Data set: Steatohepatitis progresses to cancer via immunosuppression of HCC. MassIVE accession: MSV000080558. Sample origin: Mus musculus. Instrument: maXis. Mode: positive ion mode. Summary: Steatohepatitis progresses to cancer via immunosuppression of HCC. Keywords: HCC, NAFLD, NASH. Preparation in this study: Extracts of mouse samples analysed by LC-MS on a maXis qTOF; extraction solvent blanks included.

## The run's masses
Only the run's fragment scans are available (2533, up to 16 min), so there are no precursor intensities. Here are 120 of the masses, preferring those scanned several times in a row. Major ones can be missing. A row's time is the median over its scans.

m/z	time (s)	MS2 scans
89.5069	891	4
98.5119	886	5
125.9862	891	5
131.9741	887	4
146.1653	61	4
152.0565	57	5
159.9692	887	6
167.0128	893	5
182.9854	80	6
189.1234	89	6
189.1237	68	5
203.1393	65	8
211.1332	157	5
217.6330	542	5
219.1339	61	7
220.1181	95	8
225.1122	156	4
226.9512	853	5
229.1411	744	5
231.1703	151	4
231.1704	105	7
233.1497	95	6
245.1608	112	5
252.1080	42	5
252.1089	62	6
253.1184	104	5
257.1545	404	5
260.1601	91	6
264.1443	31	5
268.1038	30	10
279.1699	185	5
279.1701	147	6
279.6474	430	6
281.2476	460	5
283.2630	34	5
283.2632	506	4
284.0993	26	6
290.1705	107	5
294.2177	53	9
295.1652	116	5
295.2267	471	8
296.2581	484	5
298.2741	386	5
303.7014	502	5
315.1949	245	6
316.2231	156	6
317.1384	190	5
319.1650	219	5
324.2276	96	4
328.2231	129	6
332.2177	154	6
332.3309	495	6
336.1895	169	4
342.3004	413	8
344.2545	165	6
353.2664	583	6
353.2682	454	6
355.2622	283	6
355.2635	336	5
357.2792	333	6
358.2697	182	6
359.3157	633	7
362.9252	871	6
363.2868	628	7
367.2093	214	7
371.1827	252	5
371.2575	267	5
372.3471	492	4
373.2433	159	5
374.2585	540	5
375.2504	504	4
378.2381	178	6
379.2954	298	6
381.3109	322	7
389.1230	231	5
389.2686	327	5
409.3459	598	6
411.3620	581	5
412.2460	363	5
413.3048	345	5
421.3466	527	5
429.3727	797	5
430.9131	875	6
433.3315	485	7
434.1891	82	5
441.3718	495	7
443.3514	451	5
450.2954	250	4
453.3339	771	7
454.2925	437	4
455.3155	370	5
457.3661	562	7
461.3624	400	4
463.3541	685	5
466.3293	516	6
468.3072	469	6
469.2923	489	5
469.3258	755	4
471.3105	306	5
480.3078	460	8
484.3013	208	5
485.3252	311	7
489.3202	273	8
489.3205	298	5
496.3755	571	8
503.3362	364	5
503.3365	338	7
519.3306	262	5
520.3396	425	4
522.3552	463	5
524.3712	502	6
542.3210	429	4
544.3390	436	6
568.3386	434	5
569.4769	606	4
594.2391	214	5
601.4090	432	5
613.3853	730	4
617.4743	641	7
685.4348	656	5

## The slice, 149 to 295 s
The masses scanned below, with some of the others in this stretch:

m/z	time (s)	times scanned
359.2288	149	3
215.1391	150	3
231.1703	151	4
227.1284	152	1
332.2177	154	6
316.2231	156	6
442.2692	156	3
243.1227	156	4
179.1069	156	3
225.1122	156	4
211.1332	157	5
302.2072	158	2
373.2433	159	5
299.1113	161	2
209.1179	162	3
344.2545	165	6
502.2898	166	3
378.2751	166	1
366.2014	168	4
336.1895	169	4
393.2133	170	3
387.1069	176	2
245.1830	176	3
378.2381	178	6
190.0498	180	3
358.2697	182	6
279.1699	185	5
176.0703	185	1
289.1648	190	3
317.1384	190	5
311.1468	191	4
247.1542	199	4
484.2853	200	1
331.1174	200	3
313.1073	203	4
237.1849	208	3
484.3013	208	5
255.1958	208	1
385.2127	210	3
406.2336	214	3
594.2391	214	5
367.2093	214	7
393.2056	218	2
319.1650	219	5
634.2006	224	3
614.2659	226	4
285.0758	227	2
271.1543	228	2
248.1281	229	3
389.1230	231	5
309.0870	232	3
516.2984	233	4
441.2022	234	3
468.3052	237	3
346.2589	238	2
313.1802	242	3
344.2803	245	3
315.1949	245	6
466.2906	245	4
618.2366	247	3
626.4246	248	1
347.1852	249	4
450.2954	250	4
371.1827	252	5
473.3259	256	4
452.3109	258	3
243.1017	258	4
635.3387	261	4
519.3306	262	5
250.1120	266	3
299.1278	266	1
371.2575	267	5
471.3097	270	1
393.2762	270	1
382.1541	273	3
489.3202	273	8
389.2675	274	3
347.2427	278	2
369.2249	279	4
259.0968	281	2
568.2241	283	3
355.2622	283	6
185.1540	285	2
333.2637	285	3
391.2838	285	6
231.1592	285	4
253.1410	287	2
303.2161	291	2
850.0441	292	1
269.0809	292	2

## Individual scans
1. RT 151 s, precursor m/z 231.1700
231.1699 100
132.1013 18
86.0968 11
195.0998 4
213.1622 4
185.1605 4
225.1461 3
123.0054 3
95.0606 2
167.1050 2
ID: Likely formula C11H22N2O3 ([M+H]+, ion C11H23N2O3+). Class: Carboxylic acids and derivatives.
Peaks: 86.0968: C5H12N+; 95.0606: C5H7N2+; 132.1013: C6H14NO2+ loss of C5H9NO; 167.1050: C10H15O2+; 231.1699: C11H23N2O3+ precursor

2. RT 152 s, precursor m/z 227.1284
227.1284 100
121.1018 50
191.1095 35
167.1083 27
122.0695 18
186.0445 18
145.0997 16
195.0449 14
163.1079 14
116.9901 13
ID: Ion formula probably C12H19O4+.

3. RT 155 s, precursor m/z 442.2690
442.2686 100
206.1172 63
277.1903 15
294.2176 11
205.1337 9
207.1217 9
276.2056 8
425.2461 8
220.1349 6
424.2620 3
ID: Likely formula C25H35N3O4 ([M+H]+, ion C25H36N3O4+). Class: Phenols.
Candidates for C25H35N3O4 [M+H]+, with the chance of each: 0.11 NCCCCN(CCCNC(=O)CCc1ccc(O)cc1)C(=O)CCc1ccc(O)cc1 (in silico); 0.05 O=C(CCc1ccc(O)cc1)NCCCCNCCCNC(=O)CCc1ccc(O)cc1 (in silico); 0.84 other
Peaks: 205.1337: C12H17N2O+; 206.1172: C12H16NO2+; 220.1349: C13H18NO2+; 276.2056: C16H26N3O+; 277.1903: C16H25N2O2+; 294.2176: C16H28N3O2+; 424.2620: C25H34N3O3+ loss of H2O; 425.2461: C25H33N2O4+ loss of NH3; 442.2686: C25H36N3O4+ precursor

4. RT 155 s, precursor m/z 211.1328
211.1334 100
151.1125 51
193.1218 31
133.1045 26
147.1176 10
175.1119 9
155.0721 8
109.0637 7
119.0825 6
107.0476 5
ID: [M+H]+ of C12H18O3, probably Jasmonic acid, CCC=CCC1C(=O)CCC1CC(=O)O.
Candidates for C12H18O3 [M+H]+, with the chance of each: 0.79 Jasmonic acid, CCC=CCC1C(=O)CCC1CC(=O)O; 0.21 other
Peaks: 107.0476: C7H7O+; 109.0637: C7H9O+; 147.1176: C11H15+ loss of CH2O2 + H2O; 151.1125: C10H15O+ from *C1CCC(=O)C1CC=CCC; 175.1119: C12H15O+ loss of 2 H2O; 193.1218: C12H17O2+ loss of H2O; 211.1334: C12H19O3+ precursor

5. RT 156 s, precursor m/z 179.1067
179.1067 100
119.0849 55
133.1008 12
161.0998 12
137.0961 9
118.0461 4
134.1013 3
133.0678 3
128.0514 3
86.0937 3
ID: Likely formula C11H14O2 ([M+H]+, ion C11H15O2+). A better scan would help confirm this.
Peaks: 119.0849: C9H11+ loss of C2H4O2; 133.1008: C10H13+ loss of CH2O2; 137.0961: C9H13O+ loss of C2H2O; 179.1067: C11H15O2+ precursor

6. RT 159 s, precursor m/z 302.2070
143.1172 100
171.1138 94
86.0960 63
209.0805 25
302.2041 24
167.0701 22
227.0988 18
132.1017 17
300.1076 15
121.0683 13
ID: Likely formula C14H27N3O4 ([M+H]+, ion C14H28N3O4+). A better scan would help confirm this.
Candidates for C14H27N3O4 [M+H]+, with the chance of each: 0.05 CC(C)CC(N)C(=O)NCC(=O)NC(CC(C)C)C(=O)O; 0.04 Gly-Leu-Leu, CC(C)CC(NC(=O)C(CC(C)C)NC(=O)CN)C(=O)O; 0.04 Gly-Leu-Ile, CCC(C)C(NC(=O)C(CC(C)C)NC(=O)CN)C(=O)O; 0.03 Gly-Ile-Leu, CCC(C)C(NC(=O)CN)C(=O)NC(CC(C)C)C(=O)O; 0.84 other
Peaks: 86.0960: C5H12N+; 132.1017: C6H14NO2+; 143.1172: C7H15N2O+; 171.1138: C8H15N2O2+; 302.2041: C14H28N3O4+ precursor

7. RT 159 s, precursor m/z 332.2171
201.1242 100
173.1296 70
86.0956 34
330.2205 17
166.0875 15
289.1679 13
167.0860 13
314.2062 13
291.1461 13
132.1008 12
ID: Ion formula probably C15H30N3O5+. A better scan would help confirm this.
Candidates for C15H29N3O5 [M+H]+, with the chance of each: 0.10 Ser-Ile-Ile, CCC(C)C(NC(=O)C(NC(=O)C(N)CO)C(C)CC)C(=O)O; 0.09 Ser-Ile-Leu, CCC(C)C(NC(=O)C(N)CO)C(=O)NC(CC(C)C)C(=O)O; 0.08 Ser-Leu-Leu, CC(C)CC(NC(=O)C(CC(C)C)NC(=O)C(N)CO)C(=O)O; 0.06 Ser-Leu-Ile, CCC(C)C(NC(=O)C(CC(C)C)NC(=O)C(N)CO)C(=O)O; 0.04 Thr-Val-Leu, CC(C)CC(NC(=O)C(NC(=O)C(N)C(C)O)C(C)C)C(=O)O; 0.63 other
Peaks: 86.0956: C5H12N+; 132.1008: C6H14NO2+; 166.0875: C9H12NO2+; 167.0860: C13H11+; 173.1296: C8H17N2O2+; 201.1242: C9H17N2O3+; 314.2062: C15H28N3O4+ loss of H2O

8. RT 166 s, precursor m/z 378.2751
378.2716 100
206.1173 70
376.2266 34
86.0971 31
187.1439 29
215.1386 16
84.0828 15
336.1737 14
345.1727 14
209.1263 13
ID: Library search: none. Formula: undetermined. By mass alone: 86.0971 C5H12N+.

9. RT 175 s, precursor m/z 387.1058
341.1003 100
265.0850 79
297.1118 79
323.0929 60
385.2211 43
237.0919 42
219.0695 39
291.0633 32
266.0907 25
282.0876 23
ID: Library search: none. Formula: undetermined. Mass differences fit CH2O2 to 341.1003.

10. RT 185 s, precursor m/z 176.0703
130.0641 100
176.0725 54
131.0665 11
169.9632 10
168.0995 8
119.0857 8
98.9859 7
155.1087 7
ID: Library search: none. Formula candidates: C10H10NO2+ 0.79. Top candidate: [M+H]+ of C10H9NO2. Mass differences fit CH2O2 to 130.0641.

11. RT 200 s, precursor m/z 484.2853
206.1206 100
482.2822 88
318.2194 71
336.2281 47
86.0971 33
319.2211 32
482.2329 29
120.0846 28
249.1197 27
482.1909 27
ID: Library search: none. Formula: undetermined. By mass alone: 86.0971 C5H12N+.

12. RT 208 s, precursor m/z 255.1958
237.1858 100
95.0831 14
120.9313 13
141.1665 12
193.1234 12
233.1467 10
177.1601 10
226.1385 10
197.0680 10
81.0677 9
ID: Composition C15H27O3+; not identified further.
Peaks: 193.1234: C12H17O2+; 237.1858: C15H25O2+ loss of H2O

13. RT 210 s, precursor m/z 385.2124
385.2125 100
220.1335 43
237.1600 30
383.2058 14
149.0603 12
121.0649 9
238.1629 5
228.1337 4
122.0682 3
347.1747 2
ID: Composition C22H29N2O4+; not identified further.
Peaks: 121.0649: C8H9O+; 149.0603: C9H9O2+; 220.1335: C13H18NO2+; 237.1600: C13H21N2O2+; 385.2125: C22H29N2O4+ precursor

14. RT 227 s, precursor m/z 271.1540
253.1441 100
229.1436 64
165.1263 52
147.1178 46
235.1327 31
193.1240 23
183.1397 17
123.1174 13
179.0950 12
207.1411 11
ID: Likely formula C14H22O5 ([M+H]+, ion C14H23O5+).
Peaks: 123.1174: C9H15+; 147.1178: C11H15+; 165.1263: C11H17O+; 183.1397: C11H19O2+ loss of C3H4O3; 193.1240: C12H17O2+ loss of C2H6O3; 229.1436: C12H21O4+ loss of C2H2O; 235.1327: C14H19O3+ loss of 2 H2O; 253.1441: C14H21O4+ loss of H2O

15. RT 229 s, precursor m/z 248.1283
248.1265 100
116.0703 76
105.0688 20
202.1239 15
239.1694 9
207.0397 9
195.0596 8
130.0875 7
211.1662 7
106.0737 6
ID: Likely formula C14H17NO3 ([M+H]+, ion C14H18NO3+).
Peaks: 105.0688: C8H9+; 116.0703: C5H10NO2+; 130.0875: C6H12NO2+; 202.1239: C13H16NO+ loss of CH2O2; 248.1265: C14H18NO3+ precursor

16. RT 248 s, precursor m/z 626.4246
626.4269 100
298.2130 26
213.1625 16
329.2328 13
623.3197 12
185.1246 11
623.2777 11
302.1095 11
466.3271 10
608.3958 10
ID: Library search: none. Formula: undetermined.

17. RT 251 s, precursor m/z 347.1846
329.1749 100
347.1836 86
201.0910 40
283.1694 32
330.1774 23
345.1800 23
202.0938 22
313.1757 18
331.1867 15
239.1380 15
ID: Composition C20H27O5+; not identified further.
Peaks: 201.0910: C13H13O2+; 283.1694: C19H23O2+ loss of CH2O2 + H2O; 329.1749: C20H25O4+ loss of H2O; 347.1836: C20H27O5+ precursor

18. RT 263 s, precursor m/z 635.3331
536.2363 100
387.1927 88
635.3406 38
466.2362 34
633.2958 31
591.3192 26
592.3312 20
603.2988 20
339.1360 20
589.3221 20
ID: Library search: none. Formula: undetermined. Mass differences fit HNCO to 592.3312.

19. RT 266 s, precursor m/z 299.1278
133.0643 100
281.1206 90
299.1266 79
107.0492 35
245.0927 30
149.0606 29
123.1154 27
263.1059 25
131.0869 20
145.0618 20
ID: Tentatively Enterolactone, O=C1OCC(Cc2cccc(O)c2)C1Cc1cccc(O)c1 (C18H18O4, [M+H]+).

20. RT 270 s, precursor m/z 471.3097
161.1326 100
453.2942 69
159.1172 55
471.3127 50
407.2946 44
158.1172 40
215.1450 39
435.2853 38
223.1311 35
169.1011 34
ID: Ion formula probably C29H43O5+.
Candidates for C29H42O5 [M+H]+, with the chance of each: 0.21 C=C1C(O)C(O)CC2(C)C1CCC1(C)C2C2OC2C23OC(=O)C4(CCC(C)(C)CC42)CCC13C; 0.10 C=C1CCC23CCC4(C)C5(C)CCC6C(C)(CO)C(O)CCC6(C)C5C5OC5C4(OC2=O)C3C1; 0.06 ulmoidol, C=C1C(O)C(O)CC2(C)C1CCC1(C)C2C2OC2C23OC(=O)C4(CCC(C)C(C)C42)CCC13C; 0.63 other
Peaks: 159.1172: C12H15+; 161.1326: C12H17+; 169.1011: C13H13+; 215.1450: C15H19O+; 223.1311: C13H19O3+; 407.2946: C28H39O2+ loss of CH2O2 + H2O; 435.2853: C29H39O3+ loss of 2 H2O; 471.3127: C29H43O5+ precursor

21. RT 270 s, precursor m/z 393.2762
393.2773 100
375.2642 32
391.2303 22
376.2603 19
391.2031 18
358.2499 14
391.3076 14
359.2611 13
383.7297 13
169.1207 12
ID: Ion formula probably C22H37N2O4+. A better scan would help confirm this.

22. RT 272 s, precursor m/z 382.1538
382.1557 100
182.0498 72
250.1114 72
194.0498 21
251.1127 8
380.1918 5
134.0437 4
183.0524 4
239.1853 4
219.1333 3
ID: [M+H]+ of C16H23N5O4S, probably CSc1nc(NCC=C(C)C)c2ncn(C3OC(CO)C(O)C3O)c2n1. Class: Purine nucleosides.
Candidates for C16H23N5O4S [M+H]+, with the chance of each: 0.74 CSc1nc(NCC=C(C)C)c2ncn(C3OC(CO)C(O)C3O)c2n1; 0.26 other
Peaks: 134.0437: C4H8NO4+; 219.1333: C9H19N2O4+; 250.1114: C11H16N5S+ from *n1cnc2c(NCC=C(C)C)nc(SC)nc21; 382.1557: C16H24N5O4S+ precursor

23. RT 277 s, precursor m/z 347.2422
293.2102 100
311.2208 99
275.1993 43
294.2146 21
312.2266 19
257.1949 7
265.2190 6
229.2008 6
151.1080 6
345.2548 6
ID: Likely formula C18H34O6 ([M+H]+, ion C18H35O6+).
Candidates for C18H34O6 [M+H]+, with the chance of each: 0.46 Phloionic acid, O=C(O)CCCCCCCC(O)C(O)CCCCCCCC(=O)O; 0.03 13-(2,3-dihydroxycyclopentyl)-6,7-dihydroxytridecanoic acid, O=C(O)CCCCC(O)C(O)CCCCCCC1CCC(O)C1O; 0.51 other
Peaks: 265.2190: C17H29O2+; 275.1993: C18H27O2+; 293.2102: C18H29O3+ loss of 3 H2O; 311.2208: C18H31O4+ loss of 2 H2O

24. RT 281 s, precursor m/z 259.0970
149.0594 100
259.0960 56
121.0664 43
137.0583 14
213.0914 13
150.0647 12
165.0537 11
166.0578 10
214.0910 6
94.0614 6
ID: O-Desmethylangolensin, CC(C(=O)c1ccc(O)cc1O)c1ccc(O)cc1; C15H14O4, [M+H]+. No standard was run. Class: Stilbenes.
Candidates for C15H14O4 [M+H]+, with the chance of each: 0.93 O-Desmethylangolensin, CC(C(=O)c1ccc(O)cc1O)c1ccc(O)cc1; 0.07 other
Peaks: 121.0664: C8H9O+ from *C(C)c1ccc(O)cc1; 137.0583: C8H9O2+; 149.0594: C9H9O2+ from *C(=O)C(C)c1ccc(O)cc1; 165.0537: C9H9O3+ from *C(C)C(=O)c1ccc(O)cc1O; 213.0914: C14H13O2+ loss of CH2O2; 259.0960: C15H15O4+ precursor

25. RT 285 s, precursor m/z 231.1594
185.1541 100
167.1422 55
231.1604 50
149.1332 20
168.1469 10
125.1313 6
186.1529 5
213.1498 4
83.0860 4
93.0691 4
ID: Likely formula C12H22O4 ([M+H]+, ion C12H23O4+).
Peaks: 125.1313: C9H17+; 149.1332: C11H17+; 167.1422: C11H19O+ loss of CH2O2 + H2O; 185.1541: C11H21O2+ loss of CH2O2; 213.1498: C12H21O3+ loss of H2O; 231.1604: C12H23O4+ precursor

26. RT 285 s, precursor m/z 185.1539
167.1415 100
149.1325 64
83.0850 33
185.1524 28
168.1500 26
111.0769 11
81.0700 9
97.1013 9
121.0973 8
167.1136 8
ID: Likely formula C11H20O2 ([M+H]+, ion C11H21O2+). Class: Lactones.
Candidates for C11H20O2 [M+H]+, with the chance of each: 0.16 delta-Undecalactone, CCCCCCC1CCCC(=O)O1; 0.06 7-pentyloxepan-2-one, CCCCCC1CCCCC(=O)O1; 0.06 CCCCCCC1(C)CCC(=O)O1; 0.05 9-Methyldecano-4-lactone, CC(C)CCCCC1CCC(=O)O1; 0.04 gamma-Undecalactone, CCCCCCCC1CCC(=O)O1; 0.63 other
Peaks: 81.0700: C6H9+; 83.0850: C6H11+; 97.1013: C7H13+ loss of C4H8O2; 149.1325: C11H17+ loss of 2 H2O; 167.1415: C11H19O+ loss of H2O; 185.1524: C11H21O2+ precursor

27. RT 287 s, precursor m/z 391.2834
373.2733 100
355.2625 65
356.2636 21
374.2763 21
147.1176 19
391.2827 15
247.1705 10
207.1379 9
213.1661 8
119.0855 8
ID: Composition C24H39O4+; not identified further. Class: Steroids and steroid derivatives.
Candidates, with the chance of each: 0.06 3beta-Hydroxy-11-oxo-5beta-cholan-24-oic Acid, CC(CCC(=O)O)C1CCC2C3CCC4CC(O)CCC4(C)C3C(=O)CC12C as [M+H]+; 0.04 cholic acid, CC(CCC(=O)O)C1CCC2C3C(O)CC4CC(O)CCC4(C)C3CC(O)C12C as [M+H-H2O]+; 0.04 3a,7k-chenodeoxy-cholic-acid, CC(CCC(=O)O)C1CCC2C3C(=O)CC4CC(O)CCC4(C)C3CCC12C as [M+H]+; 0.86 other
Peaks: 119.0855: C9H11+; 147.1176: C11H15+; 207.1379: C13H19O2+; 247.1705: C16H23O2+; 355.2625: C24H35O2+ loss of 2 H2O; 373.2733: C24H37O3+ loss of H2O; 391.2827: C24H39O4+ precursor

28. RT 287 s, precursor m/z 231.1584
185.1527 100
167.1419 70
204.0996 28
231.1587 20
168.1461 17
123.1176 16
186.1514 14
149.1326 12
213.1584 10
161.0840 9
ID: Likely formula C12H22O4 ([M+H]+, ion C12H23O4+). A better scan would help confirm this.
Peaks: 123.1176: C9H15+; 149.1326: C11H17+; 167.1419: C11H19O+ loss of CH2O2 + H2O; 185.1527: C11H21O2+ loss of CH2O2; 231.1587: C12H23O4+ precursor

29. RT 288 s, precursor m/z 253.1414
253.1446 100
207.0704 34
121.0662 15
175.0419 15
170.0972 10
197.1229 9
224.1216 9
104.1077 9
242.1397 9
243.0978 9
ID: Appears at about the same time as scan 25, and together they fit one molecule, C12H22O4, as [M+H]+ there and [M+Na]+ here. Going by this scan only: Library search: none. Formula: undetermined. By mass alone: 104.1077 C5H14NO+.

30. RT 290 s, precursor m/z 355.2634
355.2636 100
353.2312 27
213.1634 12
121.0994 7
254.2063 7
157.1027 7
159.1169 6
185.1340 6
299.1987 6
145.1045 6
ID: Ion formula probably C24H35O2+. May be an in-source fragment.

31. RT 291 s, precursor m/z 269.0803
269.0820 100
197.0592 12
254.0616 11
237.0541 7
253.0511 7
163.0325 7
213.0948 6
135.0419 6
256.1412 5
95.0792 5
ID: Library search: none. Formula: undetermined. Mass differences fit CH4O to 237.0541.

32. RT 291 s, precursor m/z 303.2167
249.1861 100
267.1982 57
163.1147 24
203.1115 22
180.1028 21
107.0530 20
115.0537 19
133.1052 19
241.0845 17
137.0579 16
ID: Ion formula probably C16H31O5+.

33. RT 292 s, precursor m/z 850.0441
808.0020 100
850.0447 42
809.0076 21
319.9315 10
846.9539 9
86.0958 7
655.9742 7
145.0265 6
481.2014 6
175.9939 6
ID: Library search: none. Formula: undetermined. Mass differences fit C3H6 to 808.0020. By mass alone: 86.0958 C5H12N+.

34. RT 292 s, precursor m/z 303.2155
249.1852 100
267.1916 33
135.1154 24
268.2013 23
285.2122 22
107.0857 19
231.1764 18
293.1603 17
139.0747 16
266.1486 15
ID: Ion formula probably C16H31O5+.

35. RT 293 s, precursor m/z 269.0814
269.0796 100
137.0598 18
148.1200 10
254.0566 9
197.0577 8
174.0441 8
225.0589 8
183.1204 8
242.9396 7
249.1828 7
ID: Ion formula probably C16H13O4+. A better scan would help confirm this.

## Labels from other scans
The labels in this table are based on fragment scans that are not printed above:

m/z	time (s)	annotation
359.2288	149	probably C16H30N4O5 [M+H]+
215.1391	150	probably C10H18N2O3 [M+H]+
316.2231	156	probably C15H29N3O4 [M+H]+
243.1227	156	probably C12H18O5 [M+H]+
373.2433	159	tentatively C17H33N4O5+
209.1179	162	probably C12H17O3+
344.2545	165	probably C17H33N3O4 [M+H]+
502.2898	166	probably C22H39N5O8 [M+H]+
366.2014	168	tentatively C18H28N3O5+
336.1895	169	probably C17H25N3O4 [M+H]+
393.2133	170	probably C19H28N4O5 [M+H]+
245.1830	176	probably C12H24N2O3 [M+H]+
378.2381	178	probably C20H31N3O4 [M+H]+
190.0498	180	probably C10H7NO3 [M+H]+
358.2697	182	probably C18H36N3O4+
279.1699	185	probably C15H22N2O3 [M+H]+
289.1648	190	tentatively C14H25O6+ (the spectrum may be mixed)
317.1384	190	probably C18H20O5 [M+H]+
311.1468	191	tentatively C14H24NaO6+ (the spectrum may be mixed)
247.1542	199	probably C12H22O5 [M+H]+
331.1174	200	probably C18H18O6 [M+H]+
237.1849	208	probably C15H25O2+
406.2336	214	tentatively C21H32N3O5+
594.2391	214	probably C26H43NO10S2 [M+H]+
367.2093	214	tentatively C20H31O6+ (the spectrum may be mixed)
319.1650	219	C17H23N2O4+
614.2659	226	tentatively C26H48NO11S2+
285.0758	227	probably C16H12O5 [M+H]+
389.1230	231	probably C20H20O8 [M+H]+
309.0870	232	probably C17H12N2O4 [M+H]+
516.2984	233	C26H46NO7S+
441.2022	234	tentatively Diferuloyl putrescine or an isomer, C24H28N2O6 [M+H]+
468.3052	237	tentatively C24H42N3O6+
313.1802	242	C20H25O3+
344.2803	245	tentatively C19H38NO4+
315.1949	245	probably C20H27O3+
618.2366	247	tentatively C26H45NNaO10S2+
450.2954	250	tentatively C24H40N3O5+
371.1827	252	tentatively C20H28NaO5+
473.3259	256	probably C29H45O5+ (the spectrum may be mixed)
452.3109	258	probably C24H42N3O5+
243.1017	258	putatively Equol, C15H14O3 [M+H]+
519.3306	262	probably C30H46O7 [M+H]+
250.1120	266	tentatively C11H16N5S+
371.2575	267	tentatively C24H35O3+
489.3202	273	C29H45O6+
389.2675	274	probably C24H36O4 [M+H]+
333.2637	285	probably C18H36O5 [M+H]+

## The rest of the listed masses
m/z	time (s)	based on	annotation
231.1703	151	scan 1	probably C11H22N2O3 [M+H]+
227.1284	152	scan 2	tentatively C12H19O4+
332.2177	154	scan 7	tentatively C15H30N3O5+
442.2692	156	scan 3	probably C25H35N3O4 [M+H]+
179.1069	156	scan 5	probably C11H14O2 [M+H]+
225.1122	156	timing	probably [M+H-H2O]+ of the molecule that gives 243.1227 (C12H18O5)
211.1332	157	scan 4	likely Jasmonic acid, C12H18O3 [M+H]+
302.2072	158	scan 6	probably C14H27N3O4 [M+H]+
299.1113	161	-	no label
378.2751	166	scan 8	no label
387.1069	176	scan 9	no label
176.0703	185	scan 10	no label
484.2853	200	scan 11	no label
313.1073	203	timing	probably [M+H-H2O]+ of the molecule that gives 331.1174 (C18H18O6)
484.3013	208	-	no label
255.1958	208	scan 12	C15H27O3+
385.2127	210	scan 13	C22H29N2O4+
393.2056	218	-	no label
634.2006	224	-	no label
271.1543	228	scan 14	probably C14H22O5 [M+H]+
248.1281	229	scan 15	probably C14H17NO3 [M+H]+
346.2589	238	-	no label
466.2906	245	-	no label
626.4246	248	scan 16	no label
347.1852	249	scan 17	C20H27O5+
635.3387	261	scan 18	no label
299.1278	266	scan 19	tentatively Enterolactone, C18H18O4 [M+H]+
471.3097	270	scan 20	tentatively C29H43O5+
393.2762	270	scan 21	tentatively C22H37N2O4+
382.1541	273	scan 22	likely CSc1nc(NCC=C(C)C)c2ncn(C3OC(CO)C(O)C3O)c2n1, C16H23N5O4S [M+H]+
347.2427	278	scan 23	probably C18H34O6 [M+H]+
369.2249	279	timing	probably [M+Na]+ of the molecule that gives 347.2427 (C18H34O6)
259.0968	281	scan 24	O-Desmethylangolensin, C15H14O4 [M+H]+
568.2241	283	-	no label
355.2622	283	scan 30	tentatively C24H35O2+
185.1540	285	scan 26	probably C11H20O2 [M+H]+
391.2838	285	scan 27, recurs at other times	C24H39O4+ (perhaps background, or a peak's tail)
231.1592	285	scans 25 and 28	probably C12H22O4 [M+H]+
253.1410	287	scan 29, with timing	probably [M+Na]+ of the molecule that gives 231.1592 (C12H22O4)
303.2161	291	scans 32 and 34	tentatively C16H31O5+
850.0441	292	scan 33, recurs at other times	no label (perhaps background, or a peak's tail)
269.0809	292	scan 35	tentatively C16H13O4+

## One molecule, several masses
- At 156 s, 2 masses probably come from one molecule, C12H18O5: 243.1227 [M+H]+ and 225.1122 [M+H-H2O]+.
- At 200 s, 2 masses probably come from one molecule, C18H18O6: 331.1174 [M+H]+ and 313.1073 [M+H-H2O]+.
- At 278 s, 2 masses probably come from one molecule, C18H34O6: 347.2427 [M+H]+ and 369.2249 [M+Na]+.
- At 285 s, 2 masses probably come from one molecule, C12H22O4: 231.1592 [M+H]+ and 253.1410 [M+Na]+.